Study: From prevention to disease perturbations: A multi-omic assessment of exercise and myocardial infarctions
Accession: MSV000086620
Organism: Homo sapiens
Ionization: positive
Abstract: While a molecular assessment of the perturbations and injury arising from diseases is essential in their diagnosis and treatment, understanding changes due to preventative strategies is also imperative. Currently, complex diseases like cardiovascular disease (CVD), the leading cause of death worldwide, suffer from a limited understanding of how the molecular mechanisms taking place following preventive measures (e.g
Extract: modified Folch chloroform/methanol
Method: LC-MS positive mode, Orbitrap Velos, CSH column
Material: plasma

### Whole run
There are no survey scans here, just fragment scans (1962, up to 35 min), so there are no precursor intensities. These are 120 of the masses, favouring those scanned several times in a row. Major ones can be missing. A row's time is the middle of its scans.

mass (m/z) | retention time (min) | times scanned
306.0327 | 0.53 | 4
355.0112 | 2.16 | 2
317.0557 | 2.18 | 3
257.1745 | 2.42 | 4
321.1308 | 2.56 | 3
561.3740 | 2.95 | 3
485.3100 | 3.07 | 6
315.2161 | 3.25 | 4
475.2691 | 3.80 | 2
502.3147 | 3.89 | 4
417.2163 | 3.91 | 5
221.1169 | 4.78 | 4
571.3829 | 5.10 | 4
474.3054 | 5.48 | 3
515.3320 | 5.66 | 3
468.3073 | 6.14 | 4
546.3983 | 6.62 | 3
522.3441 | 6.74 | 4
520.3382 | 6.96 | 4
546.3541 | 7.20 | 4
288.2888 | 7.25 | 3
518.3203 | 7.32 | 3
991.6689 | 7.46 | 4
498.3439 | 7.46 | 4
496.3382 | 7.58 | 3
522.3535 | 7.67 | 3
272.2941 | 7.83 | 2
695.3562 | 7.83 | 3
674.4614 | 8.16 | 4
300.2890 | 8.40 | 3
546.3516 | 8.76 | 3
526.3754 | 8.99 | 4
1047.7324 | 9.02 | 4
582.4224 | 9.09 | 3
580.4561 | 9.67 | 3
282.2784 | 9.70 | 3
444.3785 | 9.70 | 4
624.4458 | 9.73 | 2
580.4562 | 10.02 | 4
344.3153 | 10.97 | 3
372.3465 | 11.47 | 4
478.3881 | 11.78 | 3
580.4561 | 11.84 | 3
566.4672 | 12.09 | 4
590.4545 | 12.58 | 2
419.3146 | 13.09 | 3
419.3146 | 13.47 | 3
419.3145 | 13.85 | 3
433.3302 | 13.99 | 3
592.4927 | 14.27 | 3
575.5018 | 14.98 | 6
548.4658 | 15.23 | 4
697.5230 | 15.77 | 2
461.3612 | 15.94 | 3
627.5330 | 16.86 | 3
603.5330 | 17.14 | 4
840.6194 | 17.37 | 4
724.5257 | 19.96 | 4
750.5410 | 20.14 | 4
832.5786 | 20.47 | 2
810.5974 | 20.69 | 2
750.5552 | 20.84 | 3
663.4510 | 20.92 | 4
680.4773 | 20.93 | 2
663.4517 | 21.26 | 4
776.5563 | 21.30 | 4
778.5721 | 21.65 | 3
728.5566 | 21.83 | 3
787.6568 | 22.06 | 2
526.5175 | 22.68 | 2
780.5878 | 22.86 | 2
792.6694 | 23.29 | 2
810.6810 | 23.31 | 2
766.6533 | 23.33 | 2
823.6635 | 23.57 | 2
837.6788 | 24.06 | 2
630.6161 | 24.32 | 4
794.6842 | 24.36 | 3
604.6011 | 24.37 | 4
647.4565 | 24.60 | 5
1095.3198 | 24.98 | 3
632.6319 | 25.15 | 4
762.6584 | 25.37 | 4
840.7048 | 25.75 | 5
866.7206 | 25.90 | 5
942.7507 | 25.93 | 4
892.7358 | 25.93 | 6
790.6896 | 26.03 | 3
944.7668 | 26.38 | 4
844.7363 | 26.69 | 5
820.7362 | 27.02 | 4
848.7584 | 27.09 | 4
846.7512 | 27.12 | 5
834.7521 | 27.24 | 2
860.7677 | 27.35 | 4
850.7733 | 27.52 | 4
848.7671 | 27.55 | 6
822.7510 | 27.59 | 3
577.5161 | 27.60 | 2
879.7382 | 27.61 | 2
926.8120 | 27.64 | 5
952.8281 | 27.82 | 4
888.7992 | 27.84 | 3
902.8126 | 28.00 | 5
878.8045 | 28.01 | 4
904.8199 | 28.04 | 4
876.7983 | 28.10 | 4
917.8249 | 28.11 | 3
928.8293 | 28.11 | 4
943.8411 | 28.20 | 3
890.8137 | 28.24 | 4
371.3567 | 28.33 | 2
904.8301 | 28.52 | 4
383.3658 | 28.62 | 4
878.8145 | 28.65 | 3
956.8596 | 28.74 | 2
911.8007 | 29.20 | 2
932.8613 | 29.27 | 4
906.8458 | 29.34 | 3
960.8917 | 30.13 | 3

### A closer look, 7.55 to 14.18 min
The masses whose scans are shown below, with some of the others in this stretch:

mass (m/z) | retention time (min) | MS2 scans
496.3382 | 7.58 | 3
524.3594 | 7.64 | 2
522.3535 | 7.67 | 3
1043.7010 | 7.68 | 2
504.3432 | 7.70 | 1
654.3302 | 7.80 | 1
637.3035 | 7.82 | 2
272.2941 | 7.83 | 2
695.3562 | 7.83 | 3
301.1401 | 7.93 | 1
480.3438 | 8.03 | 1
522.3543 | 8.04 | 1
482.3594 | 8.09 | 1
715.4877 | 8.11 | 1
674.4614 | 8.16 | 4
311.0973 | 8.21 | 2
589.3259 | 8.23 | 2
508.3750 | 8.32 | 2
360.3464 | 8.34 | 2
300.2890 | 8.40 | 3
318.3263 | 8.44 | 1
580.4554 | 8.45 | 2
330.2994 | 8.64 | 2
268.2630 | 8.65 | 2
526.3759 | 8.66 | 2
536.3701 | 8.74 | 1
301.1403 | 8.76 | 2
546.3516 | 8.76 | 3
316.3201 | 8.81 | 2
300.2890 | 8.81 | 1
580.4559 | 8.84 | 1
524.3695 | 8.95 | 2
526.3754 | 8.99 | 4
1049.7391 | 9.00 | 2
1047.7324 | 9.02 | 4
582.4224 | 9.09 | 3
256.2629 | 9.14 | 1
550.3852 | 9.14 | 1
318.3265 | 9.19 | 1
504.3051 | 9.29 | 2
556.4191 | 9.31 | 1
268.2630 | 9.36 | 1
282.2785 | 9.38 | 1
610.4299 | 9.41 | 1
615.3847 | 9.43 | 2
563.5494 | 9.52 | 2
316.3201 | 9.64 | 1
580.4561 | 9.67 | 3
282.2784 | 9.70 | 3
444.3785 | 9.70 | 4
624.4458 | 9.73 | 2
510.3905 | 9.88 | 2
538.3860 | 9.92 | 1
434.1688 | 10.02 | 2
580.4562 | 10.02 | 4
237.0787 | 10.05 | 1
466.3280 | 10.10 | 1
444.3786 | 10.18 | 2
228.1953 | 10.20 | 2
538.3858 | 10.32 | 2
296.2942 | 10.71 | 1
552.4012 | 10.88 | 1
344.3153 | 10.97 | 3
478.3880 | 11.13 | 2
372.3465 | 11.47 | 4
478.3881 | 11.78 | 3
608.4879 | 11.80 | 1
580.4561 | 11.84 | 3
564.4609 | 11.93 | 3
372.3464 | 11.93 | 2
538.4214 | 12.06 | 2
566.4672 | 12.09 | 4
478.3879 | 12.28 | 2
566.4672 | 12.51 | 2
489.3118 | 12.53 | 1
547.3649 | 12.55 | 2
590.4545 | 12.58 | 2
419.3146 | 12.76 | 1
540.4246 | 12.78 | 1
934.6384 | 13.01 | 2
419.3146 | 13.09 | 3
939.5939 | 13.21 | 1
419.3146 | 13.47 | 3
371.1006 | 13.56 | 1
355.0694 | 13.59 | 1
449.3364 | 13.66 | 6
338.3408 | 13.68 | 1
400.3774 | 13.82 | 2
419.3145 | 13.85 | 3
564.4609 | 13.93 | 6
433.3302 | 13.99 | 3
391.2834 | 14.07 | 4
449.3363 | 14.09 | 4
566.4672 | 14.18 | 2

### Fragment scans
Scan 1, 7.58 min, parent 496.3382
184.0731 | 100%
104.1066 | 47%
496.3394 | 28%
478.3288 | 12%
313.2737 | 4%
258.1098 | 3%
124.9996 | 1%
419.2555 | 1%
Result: Lipid: LPC 16:0 (C24H50NO7P, [M+H]+).
Peak assignments:
496.3394 C24H51NO7P+ precursor
478.3288 C24H49NO6P+
184.0731 C5H15NO4P+
104.1066 C5H14NO+

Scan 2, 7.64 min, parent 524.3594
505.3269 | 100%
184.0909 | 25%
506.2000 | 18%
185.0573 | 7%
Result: Ion formula probably C26H53NO7P+. The selected precursor is its M+2 isotope peak.

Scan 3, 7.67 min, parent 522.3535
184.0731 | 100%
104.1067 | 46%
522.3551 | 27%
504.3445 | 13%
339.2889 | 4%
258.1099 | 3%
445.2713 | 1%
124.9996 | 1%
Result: LPC 18:1, C26H52NO7P, [M+H]+; lysophosphatidylcholine by its class-specific fragments.
Peak assignments:
522.3551 C26H53NO7P+ precursor
504.3445 C26H51NO6P+
184.0731 C5H15NO4P+
104.1067 C5H14NO+

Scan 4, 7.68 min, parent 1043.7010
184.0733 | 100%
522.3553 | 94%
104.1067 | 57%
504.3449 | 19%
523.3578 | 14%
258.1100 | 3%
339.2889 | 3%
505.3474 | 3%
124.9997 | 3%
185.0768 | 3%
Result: Comes out with scan 3, and together they fit one molecule, C26H52NO7P, as [M+H]+ there and [2M+H]+ here. The ion is then C52H105N2O14P2+.
Peak assignments:
184.0733 C5H15NO4P+
104.1067 C5H14NO+

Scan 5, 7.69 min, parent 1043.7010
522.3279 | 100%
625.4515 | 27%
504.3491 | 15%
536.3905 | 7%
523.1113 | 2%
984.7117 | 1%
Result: Elutes with scan 3, and the two masses fit one molecule, C26H52NO7P, as [M+H]+ there and [2M+H]+ here. The ion is then C52H105N2O14P2+.

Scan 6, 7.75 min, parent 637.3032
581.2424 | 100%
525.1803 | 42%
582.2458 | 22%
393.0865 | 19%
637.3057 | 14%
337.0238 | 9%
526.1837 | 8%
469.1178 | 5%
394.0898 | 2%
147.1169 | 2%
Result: Ion formula probably C33H51O8P2+.
Peak assignments:
637.3057 C33H51O8P2+ precursor
581.2424 C29H43O8P2+
525.1803 C25H35O8P2+
469.1178 C21H27O8P2+
393.0865 C15H23O8P2+
337.0238 C11H15O8P2+
Ranked candidates for C33H50O8P2 [M+H]+:
0.47 CC(C)(C)c1ccc(OP2(=O)OCC3(CO2)COP(=O)(Oc2ccc(C(C)(C)C)cc2C(C)(C)C)OC3)c(C(C)(C)C)c1
0.53 something else

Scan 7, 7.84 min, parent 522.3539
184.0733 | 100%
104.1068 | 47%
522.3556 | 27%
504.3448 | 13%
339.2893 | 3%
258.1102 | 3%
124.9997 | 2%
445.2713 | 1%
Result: [M+H]+ of LPC 18:1, C26H52NO7P (rule-based lipid annotation).
Peak assignments:
522.3556 C26H53NO7P+ precursor
504.3448 C26H51NO6P+
184.0733 C5H15NO4P+
104.1068 C5H14NO+

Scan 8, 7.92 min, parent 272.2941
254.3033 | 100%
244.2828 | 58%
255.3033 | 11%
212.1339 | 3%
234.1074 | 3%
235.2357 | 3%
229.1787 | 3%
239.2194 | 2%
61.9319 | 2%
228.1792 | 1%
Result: Ion formula probably C17H38NO+. This scan alone may not settle the call. Some main peaks are unassigned, so the spectrum may be mixed.

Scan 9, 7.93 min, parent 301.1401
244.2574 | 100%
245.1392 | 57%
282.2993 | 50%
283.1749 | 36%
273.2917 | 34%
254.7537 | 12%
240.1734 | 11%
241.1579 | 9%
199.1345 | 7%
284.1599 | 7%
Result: Ion formula probably C16H22NaO4+. This ion alone may not settle the call. Some main peaks are unassigned, so the spectrum may be mixed.

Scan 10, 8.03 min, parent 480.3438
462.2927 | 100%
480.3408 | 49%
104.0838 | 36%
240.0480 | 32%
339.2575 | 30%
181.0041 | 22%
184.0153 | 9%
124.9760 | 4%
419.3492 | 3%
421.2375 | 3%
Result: Ion formula probably C24H51NO6P+. This scan alone may not settle the call.

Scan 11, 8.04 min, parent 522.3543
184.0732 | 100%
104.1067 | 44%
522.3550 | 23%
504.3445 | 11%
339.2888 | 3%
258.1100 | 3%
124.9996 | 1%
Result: Level 3: LPC 18:1 | C26H52NO7P | [M+H]+.
Peak assignments:
522.3550 C26H53NO7P+ precursor
504.3445 C26H51NO6P+
184.0732 C5H15NO4P+
104.1067 C5H14NO+

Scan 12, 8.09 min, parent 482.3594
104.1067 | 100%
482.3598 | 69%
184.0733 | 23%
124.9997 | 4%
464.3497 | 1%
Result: Likely the lipid LPC O-16:0 (C24H52NO6P, [M+H]+).
Peak assignments:
482.3598 C24H53NO6P+ precursor
184.0733 C5H15NO4P+
124.9997 C2H6O4P+
104.1067 C5H14NO+

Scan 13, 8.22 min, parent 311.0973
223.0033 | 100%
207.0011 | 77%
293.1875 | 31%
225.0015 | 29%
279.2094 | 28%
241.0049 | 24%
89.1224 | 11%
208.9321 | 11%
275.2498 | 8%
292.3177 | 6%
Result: Reads as siloxane background ion. This scan alone may not settle the call.

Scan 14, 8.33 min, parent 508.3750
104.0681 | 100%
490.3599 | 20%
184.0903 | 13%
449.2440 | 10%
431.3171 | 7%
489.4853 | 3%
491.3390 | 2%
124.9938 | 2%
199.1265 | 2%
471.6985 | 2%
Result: Ion formula probably C26H55NO6P+. This scan alone may not settle the call.

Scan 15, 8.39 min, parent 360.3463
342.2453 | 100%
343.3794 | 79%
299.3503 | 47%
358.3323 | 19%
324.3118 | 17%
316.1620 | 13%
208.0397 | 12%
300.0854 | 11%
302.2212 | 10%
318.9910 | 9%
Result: Ion formula probably C21H46NO3+.

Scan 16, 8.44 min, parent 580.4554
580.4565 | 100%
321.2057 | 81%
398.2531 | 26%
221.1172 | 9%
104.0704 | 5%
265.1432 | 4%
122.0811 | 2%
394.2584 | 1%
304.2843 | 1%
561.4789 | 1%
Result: The ion is best explained as C34H62NO6+.
Peak assignments:
580.4565 C34H62NO6+ precursor
398.2531 C21H36NO6+
321.2057 C19H29O4+
265.1432 C15H21O4+
221.1172 C13H17O3+

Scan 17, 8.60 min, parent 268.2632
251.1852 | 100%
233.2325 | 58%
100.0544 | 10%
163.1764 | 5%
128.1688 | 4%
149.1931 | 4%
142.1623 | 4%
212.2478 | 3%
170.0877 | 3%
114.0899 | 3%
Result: Ion formula probably C17H34NO+. This scan alone may not settle the call. Some main peaks are unassigned, so the spectrum may be mixed.

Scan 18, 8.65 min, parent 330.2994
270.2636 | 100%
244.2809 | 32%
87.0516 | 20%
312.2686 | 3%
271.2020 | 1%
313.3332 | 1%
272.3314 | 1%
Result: Ion formula probably C19H40NO3+. Some main peaks are unassigned, so the spectrum may be mixed.

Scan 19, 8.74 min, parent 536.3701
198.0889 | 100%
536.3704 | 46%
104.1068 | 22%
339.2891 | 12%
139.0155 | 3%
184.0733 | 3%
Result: Likely the lipid LPC 19:1 or its isomer PC O-19:1 (C27H54NO7P, [M+H]+).
Peak assignments:
536.3704 C27H55NO7P+ precursor
339.2891 C21H39O3+
198.0889 C6H17NO4P+
104.1068 C5H14NO+

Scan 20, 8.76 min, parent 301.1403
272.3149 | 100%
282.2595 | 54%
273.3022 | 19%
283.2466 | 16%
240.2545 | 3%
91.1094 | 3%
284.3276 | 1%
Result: Composition C16H22NaO4+; not identified further. This ion alone may not settle the call. Some main peaks are unassigned, so the spectrum may be mixed.

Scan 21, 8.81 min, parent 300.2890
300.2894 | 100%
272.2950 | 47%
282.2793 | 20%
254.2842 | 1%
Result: Likely formula C18H37NO2 ([M+H]+, ion C18H38NO2+).
Peak assignments:
300.2894 C18H38NO2+ precursor
282.2793 C18H36NO+
272.2950 C17H38NO+

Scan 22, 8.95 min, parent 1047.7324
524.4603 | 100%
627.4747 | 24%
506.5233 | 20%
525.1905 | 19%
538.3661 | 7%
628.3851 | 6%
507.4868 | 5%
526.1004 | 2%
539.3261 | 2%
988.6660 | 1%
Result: Composition C52H109N2O14P2+; not identified further. This scan alone may not settle the call. Some main peaks are unassigned, so the spectrum may be mixed.

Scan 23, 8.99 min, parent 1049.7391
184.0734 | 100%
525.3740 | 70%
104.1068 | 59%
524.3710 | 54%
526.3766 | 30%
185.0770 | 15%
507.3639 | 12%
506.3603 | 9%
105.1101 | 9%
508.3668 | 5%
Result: Ion formula probably C52H109N2O14P2+. The selected precursor is its M+2 isotope peak.

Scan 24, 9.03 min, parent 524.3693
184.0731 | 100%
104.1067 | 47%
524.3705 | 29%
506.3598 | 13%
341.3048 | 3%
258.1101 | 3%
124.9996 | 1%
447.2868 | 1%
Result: Level 3: LPC 18:0 | C26H54NO7P | [M+H]+.
Peak assignments:
524.3705 C26H55NO7P+ precursor
506.3598 C26H53NO6P+
184.0731 C5H15NO4P+
104.1067 C5H14NO+

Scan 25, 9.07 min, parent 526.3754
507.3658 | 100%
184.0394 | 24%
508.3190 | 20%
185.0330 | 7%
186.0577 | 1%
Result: Ion formula probably C26H55NO7P+. The selected precursor is its M+2 isotope peak.

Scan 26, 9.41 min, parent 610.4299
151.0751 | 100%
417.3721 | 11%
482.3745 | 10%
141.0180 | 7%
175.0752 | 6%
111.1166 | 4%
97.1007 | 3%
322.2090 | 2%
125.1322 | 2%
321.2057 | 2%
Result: Likely formula C34H56O8 ([M+NH4]+, ion C34H60NO8+). Class: Prenol lipids.
Peak assignments:
482.3745 C32H50O3+•
417.3721 C28H49O2+
175.0752 C11H11O2+
151.0751 C9H11O2+
141.0180 C6H5O4+
Ranked candidates for C34H56O8 [M+NH4]+:
0.18 Cc1c(OC2OC(C(=O)O)C(O)C(O)C2O)cc2c(c1C)OC(C)(CCCC(C)CCCC(C)CCCC(C)C)CC2 (in silico)
0.03 Cc1cc(OC2OC(C(=O)O)C(O)C(O)C2O)c(C)c2c1OC(C)(CCCC(C)CCCC(C)CCCC(C)C)CC2 (in silico)
0.79 something else

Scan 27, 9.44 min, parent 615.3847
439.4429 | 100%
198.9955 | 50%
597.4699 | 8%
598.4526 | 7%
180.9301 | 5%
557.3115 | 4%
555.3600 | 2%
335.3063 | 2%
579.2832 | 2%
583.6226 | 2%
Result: Elutes with scan 26, and together they fit one molecule, C34H56O8, as [M+NH4]+ there and [M+Na]+ here. So this ion is probably C34H56NaO8+.

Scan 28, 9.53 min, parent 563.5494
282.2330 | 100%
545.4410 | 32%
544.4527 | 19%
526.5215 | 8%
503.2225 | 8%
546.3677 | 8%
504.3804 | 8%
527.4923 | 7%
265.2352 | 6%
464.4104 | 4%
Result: Composition C36H71N2O2+; not identified further. This scan alone may not settle the call.
Peak assignments:
282.2330 C21H30+•

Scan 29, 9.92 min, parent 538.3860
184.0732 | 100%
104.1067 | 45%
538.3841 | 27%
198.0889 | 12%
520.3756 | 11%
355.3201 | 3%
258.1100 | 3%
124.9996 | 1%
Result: LPC 19:0, C27H56NO7P, [M+H]+; lysophosphatidylcholine by its class-specific fragments.
Peak assignments:
538.3841 C27H57NO7P+ precursor
520.3756 C27H55NO6P+
198.0889 C6H17NO4P+
184.0732 C5H15NO4P+
104.1067 C5H14NO+

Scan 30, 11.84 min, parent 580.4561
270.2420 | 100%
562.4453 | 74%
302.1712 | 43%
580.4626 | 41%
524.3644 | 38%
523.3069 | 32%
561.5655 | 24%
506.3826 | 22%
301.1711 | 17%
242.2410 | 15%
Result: Composition C34H62NO6+; not identified further.
Peak assignments:
580.4626 C34H62NO6+ precursor
562.4453 C34H60NO5+
506.3826 C30H52NO5+
270.2420 C16H32NO2+

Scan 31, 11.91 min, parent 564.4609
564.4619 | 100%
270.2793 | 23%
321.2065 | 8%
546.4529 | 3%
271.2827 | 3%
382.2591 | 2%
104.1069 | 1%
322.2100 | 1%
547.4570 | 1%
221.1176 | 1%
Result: Level 4: C34H61NO5 | [M+H]+.
Peak assignments:
564.4619 C34H62NO5+ precursor
546.4529 C34H60NO4+
382.2591 C21H36NO5+
321.2065 C19H29O4+
270.2793 C17H36NO+
104.1069 C5H14NO+

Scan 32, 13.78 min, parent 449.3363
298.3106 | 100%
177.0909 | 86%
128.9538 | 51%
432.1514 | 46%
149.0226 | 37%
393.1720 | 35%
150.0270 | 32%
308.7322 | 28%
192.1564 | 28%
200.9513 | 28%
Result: Ion formula probably C26H45N2O4+.

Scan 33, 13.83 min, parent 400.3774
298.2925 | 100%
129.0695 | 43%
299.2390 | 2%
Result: Composition C24H50NO3+; not identified further. Some main peaks are unassigned, so the spectrum may be mixed.

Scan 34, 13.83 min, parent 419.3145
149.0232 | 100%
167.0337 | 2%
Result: [M+H]+ of C26H42O4; a weak lead is Octyl decyl phthalate, CCCCCCCCCCOC(=O)c1ccccc1C(=O)OCCCCCCCC or something close to it. Class: Benzene and substituted derivatives.
Peak assignments:
149.0232 C8H5O3+

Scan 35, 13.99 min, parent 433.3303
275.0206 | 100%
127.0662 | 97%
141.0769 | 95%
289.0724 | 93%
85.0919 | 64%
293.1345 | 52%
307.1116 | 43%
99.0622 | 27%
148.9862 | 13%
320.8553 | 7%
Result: Ion formula probably C27H45O4+. This scan alone may not settle the call. Some main peaks are unassigned, so the spectrum may be mixed.

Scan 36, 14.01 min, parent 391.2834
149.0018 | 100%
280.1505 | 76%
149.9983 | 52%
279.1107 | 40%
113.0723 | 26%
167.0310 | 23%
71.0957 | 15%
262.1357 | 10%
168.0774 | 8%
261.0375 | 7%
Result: Ion formula probably C24H39O4+. This scan alone may not settle the call. Some main peaks are unassigned, so the spectrum may be mixed.

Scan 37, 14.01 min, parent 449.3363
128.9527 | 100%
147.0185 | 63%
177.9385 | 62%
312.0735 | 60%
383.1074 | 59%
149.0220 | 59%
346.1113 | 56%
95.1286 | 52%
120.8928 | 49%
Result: Ion formula probably C26H45N2O4+. This scan alone may not settle the call.

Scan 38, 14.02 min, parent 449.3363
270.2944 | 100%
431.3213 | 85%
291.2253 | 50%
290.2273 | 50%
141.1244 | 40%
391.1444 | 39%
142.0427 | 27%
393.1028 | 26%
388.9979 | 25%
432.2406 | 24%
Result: Ion formula probably C26H45N2O4+.

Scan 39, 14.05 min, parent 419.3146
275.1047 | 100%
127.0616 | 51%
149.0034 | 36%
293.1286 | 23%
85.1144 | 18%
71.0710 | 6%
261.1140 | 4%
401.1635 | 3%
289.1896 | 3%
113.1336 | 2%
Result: Ion formula probably C26H43O4+. This scan alone may not settle the call. Some main peaks are unassigned, so the spectrum may be mixed.

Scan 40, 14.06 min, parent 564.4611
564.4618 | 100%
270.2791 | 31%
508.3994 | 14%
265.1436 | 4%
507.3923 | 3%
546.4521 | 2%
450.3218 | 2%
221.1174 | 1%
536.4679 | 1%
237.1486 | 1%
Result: Ion C34H62NO5+; neutral C34H61NO5, RDBE 5; structure open.
Peak assignments:
564.4618 C34H62NO5+ precursor
546.4521 C34H60NO4+
508.3994 C30H54NO5+
450.3218 C26H44NO5+
270.2791 C17H36NO+
265.1436 C15H21O4+
221.1174 C13H17O3+

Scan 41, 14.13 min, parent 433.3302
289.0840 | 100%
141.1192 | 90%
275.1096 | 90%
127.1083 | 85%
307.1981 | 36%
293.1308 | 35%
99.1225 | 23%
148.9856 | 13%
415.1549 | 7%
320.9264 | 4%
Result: Ion formula probably C27H45O4+. This scan alone may not settle the call. Some main peaks are unassigned, so the spectrum may be mixed.

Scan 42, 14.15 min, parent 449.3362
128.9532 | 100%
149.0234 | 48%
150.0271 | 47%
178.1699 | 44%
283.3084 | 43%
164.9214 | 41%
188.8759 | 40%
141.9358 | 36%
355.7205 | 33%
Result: Ion formula probably C26H45N2O4+. This scan alone may not settle the call.

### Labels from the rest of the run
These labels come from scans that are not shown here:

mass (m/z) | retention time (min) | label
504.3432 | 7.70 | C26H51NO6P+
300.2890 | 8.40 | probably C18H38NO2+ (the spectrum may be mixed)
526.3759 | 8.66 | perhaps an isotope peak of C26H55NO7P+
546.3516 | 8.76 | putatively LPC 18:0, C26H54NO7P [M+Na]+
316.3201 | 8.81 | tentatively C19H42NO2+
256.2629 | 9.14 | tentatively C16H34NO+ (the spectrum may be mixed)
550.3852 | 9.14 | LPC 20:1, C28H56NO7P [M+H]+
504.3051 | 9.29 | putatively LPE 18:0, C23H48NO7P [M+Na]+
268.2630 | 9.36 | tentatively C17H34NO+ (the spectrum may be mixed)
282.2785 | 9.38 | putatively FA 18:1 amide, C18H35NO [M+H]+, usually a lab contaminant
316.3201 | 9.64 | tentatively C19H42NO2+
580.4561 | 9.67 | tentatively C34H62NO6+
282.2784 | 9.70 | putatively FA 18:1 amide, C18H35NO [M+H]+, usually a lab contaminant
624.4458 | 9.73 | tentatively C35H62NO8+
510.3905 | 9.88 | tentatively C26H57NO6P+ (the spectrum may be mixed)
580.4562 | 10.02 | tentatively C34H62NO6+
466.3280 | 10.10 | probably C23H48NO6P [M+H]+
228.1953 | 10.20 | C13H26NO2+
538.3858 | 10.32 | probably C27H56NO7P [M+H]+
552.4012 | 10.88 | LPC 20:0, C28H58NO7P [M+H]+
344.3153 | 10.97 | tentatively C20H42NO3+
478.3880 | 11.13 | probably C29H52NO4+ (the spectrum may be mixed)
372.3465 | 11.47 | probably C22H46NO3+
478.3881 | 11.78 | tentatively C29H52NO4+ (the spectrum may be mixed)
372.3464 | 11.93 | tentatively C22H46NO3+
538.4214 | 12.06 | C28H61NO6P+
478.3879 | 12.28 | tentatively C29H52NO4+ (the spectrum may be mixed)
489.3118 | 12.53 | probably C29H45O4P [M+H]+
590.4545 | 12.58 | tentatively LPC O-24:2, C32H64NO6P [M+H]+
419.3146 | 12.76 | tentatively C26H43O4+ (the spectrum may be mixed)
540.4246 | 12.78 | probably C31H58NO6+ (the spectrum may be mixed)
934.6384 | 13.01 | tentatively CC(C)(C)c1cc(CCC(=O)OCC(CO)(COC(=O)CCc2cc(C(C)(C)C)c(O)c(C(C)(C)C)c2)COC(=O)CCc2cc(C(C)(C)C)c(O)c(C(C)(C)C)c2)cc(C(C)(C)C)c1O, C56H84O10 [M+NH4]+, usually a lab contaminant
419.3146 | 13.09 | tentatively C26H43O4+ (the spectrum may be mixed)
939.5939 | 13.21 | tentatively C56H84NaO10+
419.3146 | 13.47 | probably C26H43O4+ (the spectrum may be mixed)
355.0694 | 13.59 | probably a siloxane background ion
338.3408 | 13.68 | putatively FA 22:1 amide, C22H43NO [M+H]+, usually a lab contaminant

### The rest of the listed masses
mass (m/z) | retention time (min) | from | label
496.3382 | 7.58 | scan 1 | LPC 16:0, C24H50NO7P [M+H]+
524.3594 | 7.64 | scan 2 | perhaps an isotope peak of C26H53NO7P+
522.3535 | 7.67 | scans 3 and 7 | LPC 18:1, C26H52NO7P [M+H]+
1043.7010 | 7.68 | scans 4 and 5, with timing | probably [2M+H]+ of the molecule that gives 522.3535 (LPC 18:1)
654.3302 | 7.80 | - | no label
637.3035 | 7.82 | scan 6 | tentatively C33H51O8P2+
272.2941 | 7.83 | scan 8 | tentatively C17H38NO+ (the spectrum may be mixed)
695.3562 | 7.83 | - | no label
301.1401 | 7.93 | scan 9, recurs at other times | tentatively C16H22NaO4+ (the spectrum may be mixed) (perhaps background, or a peak's tail)
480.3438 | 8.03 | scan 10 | tentatively C24H51NO6P+
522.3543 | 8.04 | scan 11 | LPC 18:1, C26H52NO7P [M+H]+
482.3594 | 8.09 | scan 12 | likely LPC O-16:0, C24H52NO6P [M+H]+
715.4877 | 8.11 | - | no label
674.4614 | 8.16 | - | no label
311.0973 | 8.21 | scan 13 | probably a siloxane background ion
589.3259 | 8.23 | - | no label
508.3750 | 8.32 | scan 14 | tentatively C26H55NO6P+
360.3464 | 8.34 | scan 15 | tentatively C21H46NO3+
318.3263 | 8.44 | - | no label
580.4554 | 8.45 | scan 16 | C34H62NO6+
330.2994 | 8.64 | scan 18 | tentatively C19H40NO3+ (the spectrum may be mixed)
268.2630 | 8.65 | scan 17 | tentatively C17H34NO+ (the spectrum may be mixed)
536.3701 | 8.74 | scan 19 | likely LPC 19:1 or its isomer PC O-19:1, C27H54NO7P [M+H]+
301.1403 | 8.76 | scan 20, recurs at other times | probably C16H22NaO4+ (the spectrum may be mixed) (perhaps background, or a peak's tail)
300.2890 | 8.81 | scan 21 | probably C18H37NO2 [M+H]+
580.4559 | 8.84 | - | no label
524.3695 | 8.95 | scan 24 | LPC 18:0, C26H54NO7P [M+H]+
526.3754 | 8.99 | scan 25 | perhaps an isotope peak of C26H55NO7P+
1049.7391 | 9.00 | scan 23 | perhaps an isotope peak of C52H109N2O14P2+
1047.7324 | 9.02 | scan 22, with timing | probably [2M+H]+ of the molecule that gives 524.3695 (LPC 18:0)
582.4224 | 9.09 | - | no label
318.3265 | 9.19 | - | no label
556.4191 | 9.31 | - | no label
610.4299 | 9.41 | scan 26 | probably C34H56O8 [M+NH4]+
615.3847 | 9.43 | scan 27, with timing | probably [M+Na]+ of the molecule that gives 610.4299 (C34H56O8)
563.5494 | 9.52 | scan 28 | probably C36H71N2O2+
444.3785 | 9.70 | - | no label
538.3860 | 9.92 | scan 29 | LPC 19:0, C27H56NO7P [M+H]+
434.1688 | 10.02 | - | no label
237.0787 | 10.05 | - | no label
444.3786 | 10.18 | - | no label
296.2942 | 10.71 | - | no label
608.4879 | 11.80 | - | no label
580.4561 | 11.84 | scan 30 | C34H62NO6+
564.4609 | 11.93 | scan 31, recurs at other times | probably C34H61NO5 [M+H]+ (perhaps background, or a peak's tail)
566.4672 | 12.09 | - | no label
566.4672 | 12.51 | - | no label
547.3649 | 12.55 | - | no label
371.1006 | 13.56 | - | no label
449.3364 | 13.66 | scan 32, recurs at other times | tentatively C26H45N2O4+ (perhaps background, or a peak's tail)
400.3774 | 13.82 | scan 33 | probably C24H50NO3+ (the spectrum may be mixed)
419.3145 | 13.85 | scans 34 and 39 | tentatively Octyl decyl phthalate or an isomer, C26H42O4 [M+H]+, usually a lab contaminant
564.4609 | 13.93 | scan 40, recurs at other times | C34H62NO5+ (perhaps background, or a peak's tail)
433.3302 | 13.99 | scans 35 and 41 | tentatively C27H45O4+ (the spectrum may be mixed)
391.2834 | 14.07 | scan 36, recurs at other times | tentatively C24H39O4+ (the spectrum may be mixed) (perhaps background, or a peak's tail)
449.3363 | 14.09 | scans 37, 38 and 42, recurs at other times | tentatively C26H45N2O4+ (perhaps background, or a peak's tail)
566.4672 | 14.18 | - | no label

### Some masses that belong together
- At 7.67 min, 2 masses probably come from one molecule, LPC 18:1 (C26H52NO7P): 522.3535 [M+H]+ and 1043.7010 [2M+H]+.
- At 8.95 min, 2 masses probably come from one molecule, LPC 18:0 (C26H54NO7P): 524.3695 [M+H]+ and 1047.7324 [2M+H]+.
- At 9.41 min, 2 masses probably come from one molecule, C34H56O8: 610.4299 [M+NH4]+ and 615.3847 [M+Na]+.